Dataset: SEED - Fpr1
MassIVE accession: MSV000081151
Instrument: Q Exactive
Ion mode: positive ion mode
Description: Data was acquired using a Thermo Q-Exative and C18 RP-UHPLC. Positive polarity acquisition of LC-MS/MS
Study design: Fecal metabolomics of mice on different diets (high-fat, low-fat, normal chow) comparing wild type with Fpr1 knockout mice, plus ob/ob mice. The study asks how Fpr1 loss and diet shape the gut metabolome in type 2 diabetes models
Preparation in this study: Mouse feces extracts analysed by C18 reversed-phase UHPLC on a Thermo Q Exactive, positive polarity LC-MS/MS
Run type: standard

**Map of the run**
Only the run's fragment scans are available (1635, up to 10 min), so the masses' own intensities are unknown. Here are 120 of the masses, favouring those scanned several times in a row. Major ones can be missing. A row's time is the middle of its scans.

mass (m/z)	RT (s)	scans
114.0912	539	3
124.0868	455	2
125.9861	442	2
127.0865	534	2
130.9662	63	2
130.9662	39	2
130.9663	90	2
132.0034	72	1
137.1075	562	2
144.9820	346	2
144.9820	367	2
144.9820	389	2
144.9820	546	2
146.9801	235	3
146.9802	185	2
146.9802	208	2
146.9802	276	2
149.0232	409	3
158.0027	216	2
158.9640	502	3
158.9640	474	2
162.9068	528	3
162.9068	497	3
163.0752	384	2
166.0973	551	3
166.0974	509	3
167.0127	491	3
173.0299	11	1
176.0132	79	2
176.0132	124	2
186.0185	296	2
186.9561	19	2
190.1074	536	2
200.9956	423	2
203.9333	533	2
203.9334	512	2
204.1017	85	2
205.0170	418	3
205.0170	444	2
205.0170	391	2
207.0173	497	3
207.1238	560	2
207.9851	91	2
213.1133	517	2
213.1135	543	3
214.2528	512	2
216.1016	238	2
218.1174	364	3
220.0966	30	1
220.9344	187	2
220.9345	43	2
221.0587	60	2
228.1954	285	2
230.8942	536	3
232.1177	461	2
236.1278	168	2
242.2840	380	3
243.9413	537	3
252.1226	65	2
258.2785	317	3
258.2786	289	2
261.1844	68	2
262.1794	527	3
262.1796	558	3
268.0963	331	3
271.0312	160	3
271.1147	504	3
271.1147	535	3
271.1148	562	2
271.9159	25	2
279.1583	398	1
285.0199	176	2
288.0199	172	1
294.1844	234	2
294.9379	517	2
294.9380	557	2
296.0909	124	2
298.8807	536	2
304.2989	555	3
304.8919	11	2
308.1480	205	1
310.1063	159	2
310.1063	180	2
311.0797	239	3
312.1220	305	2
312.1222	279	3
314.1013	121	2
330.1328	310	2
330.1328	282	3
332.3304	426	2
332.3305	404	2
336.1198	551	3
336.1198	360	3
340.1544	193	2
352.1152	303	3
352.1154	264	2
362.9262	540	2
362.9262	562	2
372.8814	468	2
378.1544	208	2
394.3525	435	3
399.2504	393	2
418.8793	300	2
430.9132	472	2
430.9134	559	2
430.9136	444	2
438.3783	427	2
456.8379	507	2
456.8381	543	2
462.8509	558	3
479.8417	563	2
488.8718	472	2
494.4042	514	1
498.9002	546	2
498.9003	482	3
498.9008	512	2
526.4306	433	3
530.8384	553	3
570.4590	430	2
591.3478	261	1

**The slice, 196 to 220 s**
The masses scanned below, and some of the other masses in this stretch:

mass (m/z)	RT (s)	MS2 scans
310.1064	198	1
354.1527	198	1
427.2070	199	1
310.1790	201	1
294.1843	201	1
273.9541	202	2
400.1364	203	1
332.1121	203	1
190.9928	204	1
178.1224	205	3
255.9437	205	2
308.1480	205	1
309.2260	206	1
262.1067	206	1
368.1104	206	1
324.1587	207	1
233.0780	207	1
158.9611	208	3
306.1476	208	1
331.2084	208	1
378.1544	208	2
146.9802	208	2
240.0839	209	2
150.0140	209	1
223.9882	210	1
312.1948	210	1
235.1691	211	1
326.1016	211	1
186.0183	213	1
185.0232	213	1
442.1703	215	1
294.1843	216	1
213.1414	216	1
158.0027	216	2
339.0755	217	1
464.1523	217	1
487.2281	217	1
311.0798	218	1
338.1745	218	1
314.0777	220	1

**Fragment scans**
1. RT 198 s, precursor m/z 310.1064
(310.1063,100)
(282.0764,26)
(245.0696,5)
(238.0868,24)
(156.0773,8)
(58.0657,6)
The ion is C18H16NO4+.
Fragment ions: 58.0657 C3H8N+; 238.0868 C15H12NO2+; 245.0696 C13H11NO4+•; 282.0764 C16H12NO4+; 310.1063 C18H16NO4+ precursor

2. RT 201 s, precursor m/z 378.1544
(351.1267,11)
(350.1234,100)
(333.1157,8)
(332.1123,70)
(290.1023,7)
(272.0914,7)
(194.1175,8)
Best ion formula, uncertain: C19H24NO7+.
Fragment ions: 194.1175 C11H16NO2+; 272.0914 C15H14NO4+; 290.1023 C15H16NO5+; 332.1123 C17H18NO6+; 350.1234 C17H20NO7+

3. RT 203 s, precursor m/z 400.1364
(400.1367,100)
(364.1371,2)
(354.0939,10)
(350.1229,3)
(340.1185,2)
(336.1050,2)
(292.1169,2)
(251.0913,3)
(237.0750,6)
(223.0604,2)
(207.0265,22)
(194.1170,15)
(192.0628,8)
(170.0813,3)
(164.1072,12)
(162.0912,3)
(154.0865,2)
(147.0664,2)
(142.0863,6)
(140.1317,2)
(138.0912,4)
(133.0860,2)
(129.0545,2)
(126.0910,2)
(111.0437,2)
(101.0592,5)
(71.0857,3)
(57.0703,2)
Best ion formula, uncertain: C21H22NO7+. A better scan would help confirm this.
Fragment ions: 57.0703 C4H9+; 71.0857 C5H11+; 101.0592 C5H9O2+; 111.0437 C6H7O2+; 126.0910 C7H12NO+; 129.0545 C6H9O3+; 133.0860 C6H13O3+; 138.0912 C8H12NO+; 142.0863 C7H12NO2+; 154.0865 C8H12NO2+; 162.0912 C10H12NO+; 164.1072 C10H14NO+; 170.0813 C8H12NO3+; 194.1170 C11H16NO2+; 223.0604 C11H11O5+; 237.0750 C12H13O5+; 251.0913 C13H15O5+; 292.1169 C15H18NO5+; 340.1185 C19H18NO5+; 350.1229 C17H20NO7+; 400.1367 C21H22NO7+ precursor

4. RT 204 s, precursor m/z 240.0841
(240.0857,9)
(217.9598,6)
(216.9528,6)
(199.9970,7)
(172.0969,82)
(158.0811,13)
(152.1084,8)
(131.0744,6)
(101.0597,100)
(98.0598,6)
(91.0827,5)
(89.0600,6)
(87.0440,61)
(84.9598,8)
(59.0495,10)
Best ion formula, uncertain: C9H15NNaO5+. This ion alone may not settle the call.
Fragment ions: 59.0495 C3H7O+; 87.0440 C4H7O2+; 89.0600 C4H9O2+; 98.0598 C5H8NO+; 101.0597 C5H9O2+; 158.0811 C7H12NO3+; 172.0969 C8H14NO3+; 240.0857 C9H15NNaO5+ precursor

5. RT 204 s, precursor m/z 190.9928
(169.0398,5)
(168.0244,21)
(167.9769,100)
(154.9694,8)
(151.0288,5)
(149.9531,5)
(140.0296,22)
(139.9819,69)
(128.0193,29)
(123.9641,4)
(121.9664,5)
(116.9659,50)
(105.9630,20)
Likely inorganic or metal-containing ion.

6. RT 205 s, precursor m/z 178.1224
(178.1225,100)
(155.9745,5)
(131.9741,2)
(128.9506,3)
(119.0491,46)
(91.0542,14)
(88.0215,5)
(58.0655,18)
The ion is C11H16NO+.
Fragment ions: 58.0655 C3H8N+; 91.0542 C7H7+; 119.0491 C8H7O+; 178.1225 C11H16NO+ precursor
Structure candidates for C11H16NO [M]+, most likely first: 34% (3-formylphenyl)methyl-trimethylazanium, C[N+](C)(C)Cc1cccc(C=O)c1; 27% (2-formylphenyl)methyl-trimethylazanium, C[N+](C)(C)Cc1ccccc1C=O; 16% trimethyl(phenacyl)azanium, C[N+](C)(C)CC(=O)c1ccccc1; 4% (4-formylphenyl)methyl-trimethylazanium, C[N+](C)(C)Cc1ccc(C=O)cc1; 19% other

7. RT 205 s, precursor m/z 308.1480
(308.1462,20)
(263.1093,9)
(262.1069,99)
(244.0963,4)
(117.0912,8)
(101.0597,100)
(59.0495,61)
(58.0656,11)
The ion is C16H22NO5+.
Fragment ions: 58.0656 C3H8N+; 59.0495 C3H7O+; 101.0597 C5H9O2+; 117.0912 C6H13O2+; 244.0963 C14H14NO3+; 262.1069 C14H16NO4+; 308.1462 C16H22NO5+ precursor

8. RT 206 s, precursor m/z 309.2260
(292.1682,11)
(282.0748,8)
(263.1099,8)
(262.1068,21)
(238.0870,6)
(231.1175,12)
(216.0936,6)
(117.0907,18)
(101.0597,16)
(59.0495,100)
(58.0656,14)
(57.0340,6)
Tentatively PPG (5), CC(O)COC(C)COC(C)COC(C)COC(C)CO (C15H32O6, [M+H]+). Class: Organooxygen compounds.
Fragment ions: 57.0340 C3H5O+; 59.0495 C3H7O+; 101.0597 C5H9O2+; 117.0907 C6H13O2+
Structure candidates for C15H32O6 [M+H]+, most likely first: 56% PPG (5), CC(O)COC(C)COC(C)COC(C)COC(C)CO; 10% CC(O)COC(C)COCC(C)OCC(C)OCC(C)O; 4% CC(O)COCC(C)OC(C)COCC(C)OC(C)CO; 30% other

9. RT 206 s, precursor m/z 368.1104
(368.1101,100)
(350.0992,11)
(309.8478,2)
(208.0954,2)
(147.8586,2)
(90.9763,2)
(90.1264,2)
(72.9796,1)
Ion C18H19NNaO6+, likely [M+Na]+ of C18H19NO6; structure open. This ion alone may not settle the call.
Fragment ions: 350.0992 C18H17NNaO5+; 368.1101 C18H19NNaO6+ precursor

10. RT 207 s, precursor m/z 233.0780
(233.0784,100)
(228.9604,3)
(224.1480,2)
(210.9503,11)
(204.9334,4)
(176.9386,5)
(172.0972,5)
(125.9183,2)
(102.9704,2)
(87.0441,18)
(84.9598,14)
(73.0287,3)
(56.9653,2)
Best ion formula, uncertain: C11H14NaO4+. A better scan would help confirm this.

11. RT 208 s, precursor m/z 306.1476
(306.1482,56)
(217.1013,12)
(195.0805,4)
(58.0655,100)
Best ion formula, uncertain: C20H20NO2+.
Fragment ions: 58.0655 C3H8N+; 195.0805 C14H11O+; 217.1013 C17H13+; 306.1482 C20H20NO2+ precursor

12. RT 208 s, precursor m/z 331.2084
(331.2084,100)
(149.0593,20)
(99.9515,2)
Elutes with scan 8, and the two masses fit one molecule, C15H32O6, as [M+H]+ there and [M+Na]+ here. That would make the ion C15H32NaO6+.

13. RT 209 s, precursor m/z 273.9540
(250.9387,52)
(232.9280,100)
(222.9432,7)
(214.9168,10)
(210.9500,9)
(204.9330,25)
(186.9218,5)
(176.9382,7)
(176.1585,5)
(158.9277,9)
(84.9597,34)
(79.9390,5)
Likely inorganic or metal-containing ion.

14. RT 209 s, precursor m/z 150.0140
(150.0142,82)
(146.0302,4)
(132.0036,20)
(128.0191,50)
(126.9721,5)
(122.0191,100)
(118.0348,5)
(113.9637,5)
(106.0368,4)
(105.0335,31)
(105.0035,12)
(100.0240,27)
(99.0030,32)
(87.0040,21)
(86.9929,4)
Probably not a sample metabolite as such: magnesium adduct ion, MgC4H7O3Na+.

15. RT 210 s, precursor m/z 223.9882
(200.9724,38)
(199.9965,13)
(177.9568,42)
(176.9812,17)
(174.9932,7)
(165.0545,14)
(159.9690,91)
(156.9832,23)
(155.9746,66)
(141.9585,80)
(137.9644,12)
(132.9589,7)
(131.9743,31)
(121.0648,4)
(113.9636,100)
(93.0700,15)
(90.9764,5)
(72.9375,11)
Likely inorganic or metal-containing ion.

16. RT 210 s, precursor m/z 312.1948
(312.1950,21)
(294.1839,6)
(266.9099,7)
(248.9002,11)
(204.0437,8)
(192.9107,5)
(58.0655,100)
Candidate ion formulas, none certain: C20H26NO2+, score 0.89. If right, neutral C20H25NO2, [M+H]+. If C20H26NO2+: assigned product ions: 294.1839 C20H24NO+, 58.0655 C3H8N+. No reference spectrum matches.

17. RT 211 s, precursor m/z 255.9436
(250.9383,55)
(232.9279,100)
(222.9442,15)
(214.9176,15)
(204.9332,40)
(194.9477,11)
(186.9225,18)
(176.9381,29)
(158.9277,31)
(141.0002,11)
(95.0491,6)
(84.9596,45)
Likely inorganic or metal-containing ion.

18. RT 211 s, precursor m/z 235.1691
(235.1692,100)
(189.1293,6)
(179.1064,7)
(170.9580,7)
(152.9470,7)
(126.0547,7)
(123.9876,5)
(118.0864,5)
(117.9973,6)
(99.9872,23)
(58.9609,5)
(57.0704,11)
Best ion formula, uncertain: C15H23O2+.

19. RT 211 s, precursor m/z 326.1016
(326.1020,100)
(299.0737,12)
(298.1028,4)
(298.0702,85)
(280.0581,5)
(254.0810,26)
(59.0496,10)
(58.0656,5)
Ion C18H16NO5+, likely [M+H]+ of C18H15NO5; structure open.
Fragment ions: 58.0656 C3H8N+; 59.0496 C3H7O+; 254.0810 C15H12NO3+; 298.0702 C16H12NO5+; 326.1020 C18H16NO5+ precursor

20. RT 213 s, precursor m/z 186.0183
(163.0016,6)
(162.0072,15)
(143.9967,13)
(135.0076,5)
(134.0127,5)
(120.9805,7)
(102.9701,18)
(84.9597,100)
Probably not a sample metabolite as such: calcium adduct ion, CaC4H8N3O3+.

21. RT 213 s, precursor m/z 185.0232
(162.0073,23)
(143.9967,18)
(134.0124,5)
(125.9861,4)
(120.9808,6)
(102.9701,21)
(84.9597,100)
Probably not a sample metabolite as such: calcium adduct ion, CaC5H9N2O3+.

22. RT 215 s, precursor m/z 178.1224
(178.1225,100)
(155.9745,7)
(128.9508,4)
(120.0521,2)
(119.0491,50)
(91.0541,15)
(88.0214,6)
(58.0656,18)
The ion is C11H16NO+.
Fragment ions: 58.0656 C3H8N+; 91.0541 C7H7+; 119.0491 C8H7O+; 178.1225 C11H16NO+ precursor
Structure candidates for C11H16NO [M]+, most likely first: 34% (3-formylphenyl)methyl-trimethylazanium, C[N+](C)(C)Cc1cccc(C=O)c1; 27% (2-formylphenyl)methyl-trimethylazanium, C[N+](C)(C)Cc1ccccc1C=O; 16% trimethyl(phenacyl)azanium, C[N+](C)(C)CC(=O)c1ccccc1; 4% (4-formylphenyl)methyl-trimethylazanium, C[N+](C)(C)Cc1ccc(C=O)cc1; 19% other

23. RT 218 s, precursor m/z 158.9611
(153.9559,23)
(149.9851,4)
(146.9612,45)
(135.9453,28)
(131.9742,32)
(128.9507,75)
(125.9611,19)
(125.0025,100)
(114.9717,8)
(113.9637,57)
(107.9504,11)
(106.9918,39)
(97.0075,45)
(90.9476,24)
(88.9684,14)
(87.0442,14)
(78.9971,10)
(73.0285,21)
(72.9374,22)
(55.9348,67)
Likely inorganic or metal-containing ion.

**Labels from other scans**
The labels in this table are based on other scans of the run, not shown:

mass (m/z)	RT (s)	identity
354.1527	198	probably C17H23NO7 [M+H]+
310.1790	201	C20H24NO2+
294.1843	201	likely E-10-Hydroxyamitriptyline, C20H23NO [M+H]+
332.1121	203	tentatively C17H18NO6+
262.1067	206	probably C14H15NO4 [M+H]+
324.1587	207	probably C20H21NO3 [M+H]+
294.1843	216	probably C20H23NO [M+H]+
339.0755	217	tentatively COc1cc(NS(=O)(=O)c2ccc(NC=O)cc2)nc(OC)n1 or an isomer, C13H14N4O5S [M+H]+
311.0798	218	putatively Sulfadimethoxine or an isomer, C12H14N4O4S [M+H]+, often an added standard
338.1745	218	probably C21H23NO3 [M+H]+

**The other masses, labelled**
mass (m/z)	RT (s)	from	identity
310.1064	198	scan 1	C18H16NO4+
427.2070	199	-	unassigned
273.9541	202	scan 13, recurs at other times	probably an inorganic or metal-containing ion (perhaps background, or a peak's tail)
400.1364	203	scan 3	tentatively C21H22NO7+
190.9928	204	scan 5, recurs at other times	probably an inorganic or metal-containing ion (perhaps background, or a peak's tail)
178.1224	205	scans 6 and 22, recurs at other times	C11H16NO+ (perhaps background, or a peak's tail)
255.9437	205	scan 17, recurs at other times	probably an inorganic or metal-containing ion (perhaps background, or a peak's tail)
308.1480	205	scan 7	C16H22NO5+
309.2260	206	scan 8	tentatively PPG (5), C15H32O6 [M+H]+, usually a lab contaminant
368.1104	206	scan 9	probably C18H19NO6 [M+Na]+
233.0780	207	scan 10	tentatively C11H14NaO4+
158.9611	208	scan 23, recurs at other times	probably an inorganic or metal-containing ion (perhaps background, or a peak's tail)
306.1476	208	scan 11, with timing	probably [M+H-H2O]+ of the molecule that gives 324.1587 (C20H21NO3)
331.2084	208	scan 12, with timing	probably [M+Na]+ of the molecule that gives 309.2260 (tentatively PPG (5)), usually a lab contaminant
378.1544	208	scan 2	tentatively C19H24NO7+
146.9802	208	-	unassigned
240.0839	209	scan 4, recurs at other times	tentatively C9H15NNaO5+ (perhaps background, or a peak's tail)
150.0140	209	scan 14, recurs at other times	probably a magnesium adduct ion (perhaps background, or a peak's tail)
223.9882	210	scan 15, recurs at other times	probably an inorganic or metal-containing ion (perhaps background, or a peak's tail)
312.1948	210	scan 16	unassigned
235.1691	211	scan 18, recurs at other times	tentatively C15H23O2+ (perhaps background, or a peak's tail)
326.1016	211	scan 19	probably C18H15NO5 [M+H]+
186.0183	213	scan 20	probably a calcium adduct ion
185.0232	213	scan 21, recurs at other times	probably a calcium adduct ion (perhaps background, or a peak's tail)
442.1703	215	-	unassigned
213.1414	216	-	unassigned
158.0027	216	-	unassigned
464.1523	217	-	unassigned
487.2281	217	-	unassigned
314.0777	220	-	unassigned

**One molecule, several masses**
- At 206 s, 2 masses probably come from one molecule, tentatively PPG (5) (C15H32O6), usually a lab contaminant: 309.2260 [M+H]+ and 331.2084 [M+Na]+.
- At 207 s, 2 masses probably come from one molecule, C20H21NO3: 324.1587 [M+H]+ and 306.1476 [M+H-H2O]+.